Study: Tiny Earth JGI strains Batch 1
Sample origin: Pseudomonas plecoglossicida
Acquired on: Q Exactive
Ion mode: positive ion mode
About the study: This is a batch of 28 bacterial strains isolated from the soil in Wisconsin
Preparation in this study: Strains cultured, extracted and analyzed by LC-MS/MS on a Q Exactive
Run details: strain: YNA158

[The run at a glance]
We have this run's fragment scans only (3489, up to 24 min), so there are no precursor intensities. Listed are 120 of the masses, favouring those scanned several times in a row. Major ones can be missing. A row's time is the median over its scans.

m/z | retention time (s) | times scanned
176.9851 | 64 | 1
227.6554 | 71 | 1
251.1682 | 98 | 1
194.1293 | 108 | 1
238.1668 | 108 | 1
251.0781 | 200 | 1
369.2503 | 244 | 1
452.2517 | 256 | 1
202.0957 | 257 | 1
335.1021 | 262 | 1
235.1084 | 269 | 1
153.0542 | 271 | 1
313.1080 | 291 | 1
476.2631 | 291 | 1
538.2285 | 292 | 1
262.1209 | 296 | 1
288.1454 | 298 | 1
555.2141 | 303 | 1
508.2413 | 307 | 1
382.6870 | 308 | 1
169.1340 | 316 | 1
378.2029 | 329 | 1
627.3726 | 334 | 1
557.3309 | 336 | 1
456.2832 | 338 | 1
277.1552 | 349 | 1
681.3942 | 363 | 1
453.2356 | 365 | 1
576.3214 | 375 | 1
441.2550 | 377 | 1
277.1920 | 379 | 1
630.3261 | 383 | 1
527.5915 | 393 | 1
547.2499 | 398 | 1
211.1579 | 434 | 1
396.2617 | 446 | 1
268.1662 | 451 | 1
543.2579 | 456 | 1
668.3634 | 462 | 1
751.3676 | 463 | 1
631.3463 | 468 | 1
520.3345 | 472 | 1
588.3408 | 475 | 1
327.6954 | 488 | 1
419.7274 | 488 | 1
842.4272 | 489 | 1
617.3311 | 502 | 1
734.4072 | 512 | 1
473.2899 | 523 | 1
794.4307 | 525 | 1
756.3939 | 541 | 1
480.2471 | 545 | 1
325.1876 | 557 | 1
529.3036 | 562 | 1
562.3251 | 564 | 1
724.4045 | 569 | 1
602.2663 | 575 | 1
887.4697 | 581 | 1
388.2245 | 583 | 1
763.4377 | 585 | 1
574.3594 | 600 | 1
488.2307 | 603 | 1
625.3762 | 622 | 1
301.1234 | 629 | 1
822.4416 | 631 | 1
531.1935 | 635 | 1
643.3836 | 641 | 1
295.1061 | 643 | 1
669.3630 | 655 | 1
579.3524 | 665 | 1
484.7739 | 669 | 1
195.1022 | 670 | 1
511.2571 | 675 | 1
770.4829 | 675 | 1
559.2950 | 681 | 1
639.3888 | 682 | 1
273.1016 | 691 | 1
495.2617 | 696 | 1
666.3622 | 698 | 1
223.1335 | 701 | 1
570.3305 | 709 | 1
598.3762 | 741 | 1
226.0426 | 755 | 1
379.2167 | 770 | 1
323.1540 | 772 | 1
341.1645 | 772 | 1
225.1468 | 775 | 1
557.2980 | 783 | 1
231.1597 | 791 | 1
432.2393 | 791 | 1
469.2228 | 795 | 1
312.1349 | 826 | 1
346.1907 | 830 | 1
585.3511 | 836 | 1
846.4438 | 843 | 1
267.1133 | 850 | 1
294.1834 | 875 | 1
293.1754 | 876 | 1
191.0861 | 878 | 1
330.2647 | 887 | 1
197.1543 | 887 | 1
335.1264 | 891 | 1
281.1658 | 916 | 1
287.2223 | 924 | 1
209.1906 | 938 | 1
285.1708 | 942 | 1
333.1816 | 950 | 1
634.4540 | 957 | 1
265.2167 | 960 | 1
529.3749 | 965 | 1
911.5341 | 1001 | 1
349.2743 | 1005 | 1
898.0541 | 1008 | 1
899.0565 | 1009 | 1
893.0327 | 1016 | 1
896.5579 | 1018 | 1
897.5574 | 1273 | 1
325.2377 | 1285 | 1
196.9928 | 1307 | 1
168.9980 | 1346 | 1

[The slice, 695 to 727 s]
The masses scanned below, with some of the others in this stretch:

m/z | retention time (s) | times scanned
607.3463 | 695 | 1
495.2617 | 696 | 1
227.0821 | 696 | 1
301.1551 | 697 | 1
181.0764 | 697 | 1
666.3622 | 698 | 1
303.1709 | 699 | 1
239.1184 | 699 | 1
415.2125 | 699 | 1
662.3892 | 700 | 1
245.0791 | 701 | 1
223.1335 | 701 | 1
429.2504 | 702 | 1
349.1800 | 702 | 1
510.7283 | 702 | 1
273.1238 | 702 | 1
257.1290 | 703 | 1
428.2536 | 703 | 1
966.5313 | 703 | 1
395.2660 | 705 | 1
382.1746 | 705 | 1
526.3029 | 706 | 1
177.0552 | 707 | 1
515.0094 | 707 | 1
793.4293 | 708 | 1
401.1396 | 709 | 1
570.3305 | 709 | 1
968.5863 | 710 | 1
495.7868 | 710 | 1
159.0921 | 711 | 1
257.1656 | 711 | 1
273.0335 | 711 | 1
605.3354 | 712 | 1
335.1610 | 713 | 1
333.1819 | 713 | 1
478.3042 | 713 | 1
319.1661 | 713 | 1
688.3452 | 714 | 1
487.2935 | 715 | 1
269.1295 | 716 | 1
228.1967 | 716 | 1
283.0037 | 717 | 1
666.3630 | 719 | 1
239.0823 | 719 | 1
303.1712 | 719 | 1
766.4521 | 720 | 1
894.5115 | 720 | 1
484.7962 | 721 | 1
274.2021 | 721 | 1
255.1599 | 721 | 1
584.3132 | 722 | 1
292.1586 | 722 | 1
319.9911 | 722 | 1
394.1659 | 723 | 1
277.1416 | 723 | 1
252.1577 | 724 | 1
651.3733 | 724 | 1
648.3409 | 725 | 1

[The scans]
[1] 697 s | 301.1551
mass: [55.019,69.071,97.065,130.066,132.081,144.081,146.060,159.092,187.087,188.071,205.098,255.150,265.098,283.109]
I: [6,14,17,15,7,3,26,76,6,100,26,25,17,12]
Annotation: Likely formula C17H20N2O3 ([M+H]+, ion C17H21N2O3+). Likely class: Carboxylic acids and derivatives.
Assigned peaks: m/z 255.150 C16H19N2O+ (loss of CH2O2); m/z 205.098 C11H13N2O2+ (loss of C6H8O); m/z 188.071 C11H10NO2+; m/z 187.087 C11H11N2O+; m/z 159.092 C10H11N2+; m/z 146.060 C9H8NO+; m/z 132.081 C9H10N+; m/z 130.066 C9H8N+; m/z 97.065 C6H9O+; m/z 69.071 C5H9+; m/z 55.019 C3H3O+

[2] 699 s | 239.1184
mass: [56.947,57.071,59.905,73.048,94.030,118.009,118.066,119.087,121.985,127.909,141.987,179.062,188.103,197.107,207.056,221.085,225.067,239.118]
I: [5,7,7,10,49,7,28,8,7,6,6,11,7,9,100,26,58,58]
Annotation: The ion is C15H15N2O+. Another ion of the same compound would help confirm this.

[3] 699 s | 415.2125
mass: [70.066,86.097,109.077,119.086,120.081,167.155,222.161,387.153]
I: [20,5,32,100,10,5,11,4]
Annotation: Small ions: 120.081 C8H10N+, 119.086 C9H11+, 109.077 C6H9N2+. No formula scored well. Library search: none.

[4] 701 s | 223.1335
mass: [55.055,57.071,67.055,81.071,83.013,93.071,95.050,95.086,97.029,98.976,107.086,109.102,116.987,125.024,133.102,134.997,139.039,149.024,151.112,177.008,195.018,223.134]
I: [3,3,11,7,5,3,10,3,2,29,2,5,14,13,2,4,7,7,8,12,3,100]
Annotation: Best ion formula, uncertain: C13H19O3+.
Assigned peaks: m/z 223.134 C13H19O3+ (precursor); m/z 151.112 C10H15O+ (loss of C3H4O2); m/z 139.039 C7H7O3+ (loss of C6H12); m/z 133.102 C10H13+ (loss of C3H6O3); m/z 125.024 C6H5O3+ (loss of C7H14); m/z 109.102 C8H13+; m/z 107.086 C8H11+; m/z 97.029 C5H5O2+; m/z 95.086 C7H11+; m/z 95.050 C6H7O+; m/z 93.071 C7H9+; m/z 83.013 C4H3O2+; m/z 81.071 C6H9+; m/z 67.055 C5H7+; m/z 57.071 C4H9+; m/z 55.055 C4H7+

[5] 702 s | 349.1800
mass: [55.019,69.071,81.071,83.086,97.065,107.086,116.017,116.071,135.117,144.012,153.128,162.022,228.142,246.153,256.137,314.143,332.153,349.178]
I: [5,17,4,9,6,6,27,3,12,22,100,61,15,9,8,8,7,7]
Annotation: Likely formula C15H28N2O5S ([M+H]+, ion C15H29N2O5S+).
Assigned peaks: m/z 349.178 C15H29N2O5S+ (precursor); m/z 332.153 C15H26NO5S+ (loss of NH3); m/z 314.143 C15H24NO4S+ (loss of H2O + NH3); m/z 256.137 C13H22NO2S+ (loss of C2H7NO3); m/z 246.153 C12H24NO2S+; m/z 228.142 C12H22NOS+; m/z 162.022 C5H8NO3S+; m/z 153.128 C10H17O+; m/z 144.012 C5H6NO2S+; m/z 135.117 C10H15+; m/z 116.017 C4H6NOS+; m/z 107.086 C8H11+; m/z 97.065 C6H9O+; m/z 83.086 C6H11+; m/z 69.071 C5H9+; m/z 55.019 C3H3O+

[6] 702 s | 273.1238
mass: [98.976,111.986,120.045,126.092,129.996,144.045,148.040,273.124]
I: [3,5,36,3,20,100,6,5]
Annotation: Likely formula C15H16N2O3 ([M+H]+, ion C15H17N2O3+).
Assigned peaks: m/z 273.124 C15H17N2O3+ (precursor); m/z 148.040 C8H6NO2+; m/z 144.045 C9H6NO+; m/z 120.045 C7H6NO+

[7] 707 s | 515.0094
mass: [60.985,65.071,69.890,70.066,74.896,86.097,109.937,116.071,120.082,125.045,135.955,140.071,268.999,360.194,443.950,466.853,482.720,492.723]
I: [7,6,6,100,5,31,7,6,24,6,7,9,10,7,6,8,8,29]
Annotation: Small ions: 140.071 C7H10NO2+, 120.082 C8H10N+, 116.071 C5H10NO2+. Commonly read as 120.082 (phenylalanine immonium), though other structures fit. No formula scored well. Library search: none.

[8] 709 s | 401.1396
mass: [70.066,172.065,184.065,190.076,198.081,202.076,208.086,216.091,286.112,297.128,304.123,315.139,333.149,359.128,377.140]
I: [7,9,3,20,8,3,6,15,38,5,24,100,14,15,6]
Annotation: Losses from the precursor: C3H2O3 to 315.139. Formula candidates: C17H23ClFN4O4+ 0.72. The first would be C17H22ClFN4O4 as [M+H]+. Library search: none.

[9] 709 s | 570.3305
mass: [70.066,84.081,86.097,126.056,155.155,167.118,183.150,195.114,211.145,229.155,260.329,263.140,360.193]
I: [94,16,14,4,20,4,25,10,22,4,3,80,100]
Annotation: Likely formula C30H43N5O6 ([M+H]+, ion C30H44N5O6+).
Possible structures for C30H43N5O6 [M+H]+ (probability): CC(C)CC(N)C(=O)N1CCCC1C(=O)N1CCCC1C(=O)N1CCCC1C(=O)NC(Cc1ccccc1)C(=O)O, p=0.24; CCC(C)C(NC(=O)C1CCCN1)C(=O)N1CCCC1C(=O)N1CCCC1C(=O)NC(Cc1ccccc1)C(=O)O (in silico), p=0.05; CCC(C)C(N)C(=O)N1CCCC1C(=O)N1CCCC1C(=O)N1CCCC1C(=O)NC(Cc1ccccc1)C(=O)O (in silico), p=0.03; other, p=0.68
Assigned peaks: m/z 360.193 C19H26N3O4+; m/z 263.140 C14H19N2O3+; m/z 229.155 C11H21N2O3+; m/z 211.145 C11H19N2O2+; m/z 195.114 C10H15N2O2+; m/z 183.150 C10H19N2O+; m/z 155.155 C9H19N2+; m/z 126.056 C6H8NO2+; m/z 86.097 C5H12N+; m/z 84.081 C5H10N+; m/z 70.066 C4H8N+

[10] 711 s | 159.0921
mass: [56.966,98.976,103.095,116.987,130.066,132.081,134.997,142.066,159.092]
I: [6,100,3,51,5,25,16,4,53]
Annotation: Best ion formula, uncertain: C10H11N2+. Much of the strong signal is not assigned to this ion.

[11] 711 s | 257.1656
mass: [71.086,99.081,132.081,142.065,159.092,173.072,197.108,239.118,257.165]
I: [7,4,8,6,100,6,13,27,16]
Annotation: Level 4: C16H21N2O+.
Assigned peaks: m/z 257.165 C16H21N2O+ (precursor); m/z 197.108 C13H13N2+ (loss of C3H8O); m/z 173.072 C10H9N2O+ (loss of C6H12); m/z 159.092 C10H11N2+ (loss of C6H10O); m/z 142.065 C10H8N+; m/z 132.081 C9H10N+; m/z 71.086 C5H11+

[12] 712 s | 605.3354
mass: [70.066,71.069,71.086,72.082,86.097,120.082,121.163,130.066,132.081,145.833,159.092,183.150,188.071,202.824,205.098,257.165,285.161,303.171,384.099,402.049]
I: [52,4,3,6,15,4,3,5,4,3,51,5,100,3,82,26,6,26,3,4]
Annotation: The ion is C34H45N4O6+.
Possible structures for C17H22N2O3 [2M+H]+ (probability): 2-(hexanoylamino)-3-(1H-indol-3-yl)propanoic acid, CCCCCC(=O)NC(Cc1c[nH]c2ccccc12)C(=O)O (in silico), p=0.07; 3-(1H-indol-3-yl)-2-(4-methylpentanoylamino)propanoic acid, CC(C)CCC(=O)NC(Cc1c[nH]c2ccccc12)C(=O)O (in silico), p=0.05; 3-(1H-indol-3-yl)-2-(3-methylpentanoylamino)propanoic acid, CCC(C)CC(=O)NC(Cc1c[nH]c2ccccc12)C(=O)O, p=0.04; other, p=0.84
Assigned peaks: m/z 303.171 C17H23N2O3+; m/z 285.161 C17H21N2O2+; m/z 257.165 C16H21N2O+; m/z 205.098 C11H13N2O2+; m/z 188.071 C11H10NO2+; m/z 183.150 C10H19N2O+; m/z 159.092 C10H11N2+; m/z 130.066 C9H8N+; m/z 120.082 C8H10N+; m/z 86.097 C5H12N+; m/z 72.082 C4H10N+; m/z 70.066 C4H8N+

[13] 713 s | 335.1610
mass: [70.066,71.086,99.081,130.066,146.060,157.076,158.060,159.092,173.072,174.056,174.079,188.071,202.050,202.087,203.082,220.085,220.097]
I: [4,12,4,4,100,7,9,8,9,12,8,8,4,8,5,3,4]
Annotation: Likely formula C17H22N2O5 ([M+H]+, ion C17H23N2O5+).
Possible structures for C17H22N2O5 [M+H]+ (probability): CC(C)CC(NC(Cc1c[nH]c2ccc(O)cc12)C(=O)O)C(=O)O, p=0.15; O=C(CCCCCO)NC(Cc1c[nH]c2ccc(O)cc12)C(=O)O (in silico), p=0.12; other, p=0.73
Assigned peaks: m/z 203.082 C11H11N2O2+; m/z 202.087 C12H12NO2+; m/z 202.050 C11H8NO3+; m/z 188.071 C11H10NO2+; m/z 174.056 C10H8NO2+; m/z 173.072 C10H9N2O+; m/z 159.092 C10H11N2+; m/z 158.060 C10H8NO+; m/z 157.076 C10H9N2+; m/z 146.060 C9H8NO+; m/z 71.086 C5H11+

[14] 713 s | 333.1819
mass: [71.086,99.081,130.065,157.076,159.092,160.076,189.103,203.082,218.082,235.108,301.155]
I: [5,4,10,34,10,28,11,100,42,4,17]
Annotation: Likely formula C18H24N2O4 ([M+H]+, ion C18H25N2O4+).
Possible structures for C18H24N2O4 [M+H]+ (probability): CCCCCC(=O)NC(Cc1c[nH]c2ccc(O)cc12)C(=O)OC, p=0.10; other, p=0.90
Assigned peaks: m/z 301.155 C17H21N2O3+ (loss of CH4O); m/z 218.082 C12H12NO3+; m/z 203.082 C11H11N2O2+; m/z 189.103 C11H13N2O+; m/z 160.076 C10H10NO+; m/z 159.092 C10H11N2+; m/z 157.076 C10H9N2+; m/z 130.065 C9H8N+; m/z 71.086 C5H11+

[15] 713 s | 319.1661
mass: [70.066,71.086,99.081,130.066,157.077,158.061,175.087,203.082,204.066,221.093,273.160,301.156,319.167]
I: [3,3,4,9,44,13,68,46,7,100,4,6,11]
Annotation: Likely formula C17H22N2O4 ([M+H]+, ion C17H23N2O4+).
Assigned peaks: m/z 319.167 C17H23N2O4+ (precursor); m/z 301.156 C17H21N2O3+ (loss of H2O); m/z 221.093 C11H13N2O3+ (loss of C6H10O); m/z 204.066 C11H10NO3+; m/z 203.082 C11H11N2O2+; m/z 175.087 C10H11N2O+; m/z 158.061 C10H8NO+; m/z 157.077 C10H9N2+; m/z 130.066 C9H8N+

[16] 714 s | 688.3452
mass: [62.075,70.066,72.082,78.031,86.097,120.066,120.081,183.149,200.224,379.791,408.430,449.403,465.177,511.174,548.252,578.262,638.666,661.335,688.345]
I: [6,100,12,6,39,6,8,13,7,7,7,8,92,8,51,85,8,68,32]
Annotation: Likely formula C34H47N7O7 ([M+Na]+, ion C34H47N7NaO7+). Another ion of the same compound would help confirm this.
Assigned peaks: m/z 688.345 C34H47N7NaO7+ (precursor); m/z 661.335 C33H46N6NaO7+ (loss of HCN); m/z 548.252 C29H34N5O6+; m/z 511.174 C29H28NaO7+; m/z 465.177 C22H26N4NaO6+; m/z 183.149 C10H19N2O+; m/z 120.081 C8H10N+; m/z 120.066 C4H10NO3+; m/z 86.097 C5H12N+; m/z 72.082 C4H10N+; m/z 70.066 C4H8N+

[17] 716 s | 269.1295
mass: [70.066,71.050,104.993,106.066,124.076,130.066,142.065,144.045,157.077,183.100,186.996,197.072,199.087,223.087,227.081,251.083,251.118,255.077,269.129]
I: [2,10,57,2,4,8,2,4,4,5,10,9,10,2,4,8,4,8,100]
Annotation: Small ions: 157.077 C10H9N2+, 144.045 C9H6NO+, 130.066 C9H8N+, 124.076 C7H10NO+. No formula scored well. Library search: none.

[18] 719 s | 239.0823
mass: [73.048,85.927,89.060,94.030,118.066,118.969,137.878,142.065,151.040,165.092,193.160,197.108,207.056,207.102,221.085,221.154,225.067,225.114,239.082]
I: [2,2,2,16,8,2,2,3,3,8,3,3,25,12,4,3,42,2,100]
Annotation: Likely formula C14H10N2O2 ([M+H]+, ion C14H11N2O2+).
Possible structures for C14H10N2O2 [M+H]+ (probability): methyl phenazine-1-carboxylate, COC(=O)c1cccc2nc3ccccc3nc12, p=0.43; other, p=0.57
Assigned peaks: m/z 239.082 C14H11N2O2+ (precursor); m/z 225.067 C13H9N2O2+ (loss of CH2); m/z 207.056 C13H7N2O+ (loss of CH4O); m/z 142.065 C10H8N+ (loss of C4H3NO2); m/z 118.066 C8H8N+; m/z 94.030 C5H4NO+

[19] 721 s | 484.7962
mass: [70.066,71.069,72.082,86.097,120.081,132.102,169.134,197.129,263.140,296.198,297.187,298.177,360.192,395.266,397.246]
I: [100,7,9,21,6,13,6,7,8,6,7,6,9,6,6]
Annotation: Small ions: 169.134 C9H17N2O+, 132.102 C6H14NO2+, 120.081 C8H10N+, 86.097 C5H12N+. Commonly read as 86.097 (leucine or isoleucine immonium), though other structures fit. No formula scored well. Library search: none.

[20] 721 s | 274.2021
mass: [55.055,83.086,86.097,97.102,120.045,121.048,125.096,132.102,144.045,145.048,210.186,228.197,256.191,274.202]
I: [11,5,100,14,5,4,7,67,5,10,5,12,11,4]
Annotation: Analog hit: 3-hydroxylauroyl leucine | CCCCCCCCCC(O)CC(=O)NC(CC(C)C)C(=O)O | [M+H]+ | delta -56.0626 | -C4H8. Likely C14H27NO4, observed as [M+H]+. Likely change: C4H8 fewer (shorter chain).
Assigned peaks: m/z 274.202 C14H28NO4+ (precursor); m/z 256.191 C14H26NO3+ (loss of H2O); m/z 228.197 C13H26NO2+ (loss of CH2O2); m/z 210.186 C13H24NO+ (loss of CH2O2 + H2O); m/z 132.102 C6H14NO2+; m/z 125.096 C8H13O+; m/z 97.102 C7H13+; m/z 86.097 C5H12N+; m/z 83.086 C6H11+; m/z 55.055 C4H7+

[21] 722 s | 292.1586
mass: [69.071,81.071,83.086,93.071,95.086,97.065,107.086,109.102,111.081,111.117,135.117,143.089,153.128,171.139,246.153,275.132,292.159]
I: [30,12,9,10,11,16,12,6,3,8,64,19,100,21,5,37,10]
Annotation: The ion is C13H26NO4S+.
Assigned peaks: m/z 292.159 C13H26NO4S+ (precursor); m/z 275.132 C13H23O4S+ (loss of NH3); m/z 246.153 C12H24NO2S+ (loss of CH2O2); m/z 171.139 C10H19O2+; m/z 153.128 C10H17O+; m/z 143.089 C8H15S+; m/z 135.117 C10H15+; m/z 111.117 C8H15+; m/z 109.102 C8H13+; m/z 107.086 C8H11+; m/z 97.065 C6H9O+; m/z 95.086 C7H11+; m/z 93.071 C7H9+; m/z 83.086 C6H11+; m/z 81.071 C6H9+; m/z 69.071 C5H9+

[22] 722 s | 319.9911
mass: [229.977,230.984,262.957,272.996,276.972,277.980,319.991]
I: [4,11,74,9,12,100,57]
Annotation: Reads as inorganic or metal-containing ion.

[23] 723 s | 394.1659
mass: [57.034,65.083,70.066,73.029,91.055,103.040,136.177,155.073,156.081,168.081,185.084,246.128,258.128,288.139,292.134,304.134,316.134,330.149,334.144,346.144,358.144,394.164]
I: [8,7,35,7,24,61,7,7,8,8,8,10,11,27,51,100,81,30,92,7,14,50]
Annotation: Likely formula C23H23NO5 ([M+H]+, ion C23H24NO5+).
Assigned peaks: m/z 394.164 C23H24NO5+ (precursor); m/z 358.144 C23H20NO3+ (loss of 2 H2O); m/z 346.144 C22H20NO3+ (loss of CH4O2); m/z 334.144 C21H20NO3+ (loss of C2H4O2); m/z 330.149 C22H20NO2+ (loss of CH2O2 + H2O); m/z 316.134 C21H18NO2+ (loss of C2H6O3); m/z 304.134 C20H18NO2+ (loss of C3H6O3); m/z 292.134 C19H18NO2+; m/z 288.139 C20H18NO+; m/z 258.128 C19H16N+; m/z 168.081 C12H10N+; m/z 156.081 C11H10N+; m/z 103.040 C4H7O3+; m/z 91.055 C7H7+; m/z 73.029 C3H5O2+; m/z 70.066 C4H8N+; m/z 57.034 C3H5O+

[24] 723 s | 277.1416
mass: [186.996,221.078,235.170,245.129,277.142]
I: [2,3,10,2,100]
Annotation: Best ion formula, uncertain: C14H22NaO4+.

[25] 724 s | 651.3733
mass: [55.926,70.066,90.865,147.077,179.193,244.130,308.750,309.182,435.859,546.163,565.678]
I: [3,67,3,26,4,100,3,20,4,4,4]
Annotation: Likely formula C31H50N6O9 ([M+H]+, ion C31H51N6O9+).
Assigned peaks: m/z 309.182 C16H25N2O4+; m/z 244.130 C10H18N3O4+; m/z 147.077 C5H11N2O3+; m/z 70.066 C4H8N+

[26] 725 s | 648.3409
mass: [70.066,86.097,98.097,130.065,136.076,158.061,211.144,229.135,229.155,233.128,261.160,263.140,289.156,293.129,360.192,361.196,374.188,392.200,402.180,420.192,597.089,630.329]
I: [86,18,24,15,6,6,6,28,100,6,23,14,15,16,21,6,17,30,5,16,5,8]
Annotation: Likely formula C35H45N5O7 ([M+H]+, ion C35H46N5O7+).
Assigned peaks: m/z 420.192 C24H26N3O4+; m/z 392.200 C25H28O4+•; m/z 374.188 C23H24N3O2+; m/z 360.192 C19H26N3O4+; m/z 293.129 C18H17N2O2+; m/z 289.156 C16H21N2O3+; m/z 263.140 C14H19N2O3+; m/z 261.160 C15H21N2O2+; m/z 229.155 C11H21N2O3+; m/z 229.135 C14H17N2O+; m/z 211.144 C11H19N2O2+; m/z 158.061 C10H8NO+; m/z 136.076 C8H10NO+; m/z 130.065 C9H8N+; m/z 98.097 C6H12N+; m/z 86.097 C5H12N+; m/z 70.066 C4H8N+

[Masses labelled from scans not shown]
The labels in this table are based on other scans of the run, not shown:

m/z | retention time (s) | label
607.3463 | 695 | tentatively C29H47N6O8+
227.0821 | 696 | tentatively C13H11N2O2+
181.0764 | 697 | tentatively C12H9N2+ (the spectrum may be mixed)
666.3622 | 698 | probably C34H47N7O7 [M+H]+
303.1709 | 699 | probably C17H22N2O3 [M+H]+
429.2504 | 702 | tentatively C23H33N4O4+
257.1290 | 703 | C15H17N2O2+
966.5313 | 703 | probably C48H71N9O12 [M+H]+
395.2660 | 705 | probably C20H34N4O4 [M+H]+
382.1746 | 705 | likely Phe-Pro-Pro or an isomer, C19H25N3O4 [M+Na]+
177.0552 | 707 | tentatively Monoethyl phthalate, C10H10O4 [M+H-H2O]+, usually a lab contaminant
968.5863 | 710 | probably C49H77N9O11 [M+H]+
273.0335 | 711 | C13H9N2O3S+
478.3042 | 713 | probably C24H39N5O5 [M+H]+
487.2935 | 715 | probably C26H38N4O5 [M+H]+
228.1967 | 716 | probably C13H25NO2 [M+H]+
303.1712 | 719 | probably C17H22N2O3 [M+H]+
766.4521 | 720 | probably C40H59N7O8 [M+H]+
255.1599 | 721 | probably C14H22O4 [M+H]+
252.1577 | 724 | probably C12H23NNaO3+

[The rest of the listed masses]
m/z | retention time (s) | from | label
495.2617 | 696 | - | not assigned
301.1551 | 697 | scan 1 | probably C17H20N2O3 [M+H]+
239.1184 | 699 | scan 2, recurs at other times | probably C15H15N2O+ (perhaps background, or a peak's tail)
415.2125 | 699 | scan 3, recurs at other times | not assigned (perhaps background, or a peak's tail)
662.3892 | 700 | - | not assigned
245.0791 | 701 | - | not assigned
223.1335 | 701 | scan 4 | tentatively C13H19O3+
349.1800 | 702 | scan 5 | probably C15H28N2O5S [M+H]+
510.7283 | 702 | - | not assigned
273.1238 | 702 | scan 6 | probably C15H16N2O3 [M+H]+
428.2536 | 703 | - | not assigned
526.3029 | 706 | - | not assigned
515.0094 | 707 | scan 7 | not assigned
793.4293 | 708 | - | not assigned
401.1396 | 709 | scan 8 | not assigned
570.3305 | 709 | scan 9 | probably C30H43N5O6 [M+H]+
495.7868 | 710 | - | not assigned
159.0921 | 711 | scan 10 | tentatively C10H11N2+ (the spectrum may be mixed)
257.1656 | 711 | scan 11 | C16H21N2O+
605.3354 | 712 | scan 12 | C34H45N4O6+
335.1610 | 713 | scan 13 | probably C17H22N2O5 [M+H]+
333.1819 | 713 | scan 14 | probably C18H24N2O4 [M+H]+
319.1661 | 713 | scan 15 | probably C17H22N2O4 [M+H]+
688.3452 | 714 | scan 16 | probably C34H47N7O7 [M+Na]+
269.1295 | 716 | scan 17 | not assigned
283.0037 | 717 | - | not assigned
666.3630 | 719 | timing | probably [M+H]+ of the molecule that gives 688.3452 (C34H47N7O7)
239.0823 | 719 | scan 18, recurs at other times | probably C14H10N2O2 [M+H]+ (perhaps background, or a peak's tail)
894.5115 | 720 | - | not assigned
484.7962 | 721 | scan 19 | not assigned
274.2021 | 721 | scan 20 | probably C14H27NO4 [M+H]+
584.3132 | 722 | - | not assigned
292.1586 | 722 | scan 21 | C13H26NO4S+
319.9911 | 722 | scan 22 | probably an inorganic or metal-containing ion
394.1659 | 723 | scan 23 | probably C23H23NO5 [M+H]+
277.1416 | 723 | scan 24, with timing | probably [M+Na]+ of the molecule that gives 255.1599 (C14H22O4)
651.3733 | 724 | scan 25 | probably C31H50N6O9 [M+H]+
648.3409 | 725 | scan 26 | probably C35H45N5O7 [M+H]+

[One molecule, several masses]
- At 714 s, 2 masses probably come from one molecule, C34H47N7O7: 688.3452 [M+Na]+ and 666.3630 [M+H]+.
- At 721 s, 2 masses probably come from one molecule, C14H22O4: 255.1599 [M+H]+ and 277.1416 [M+Na]+.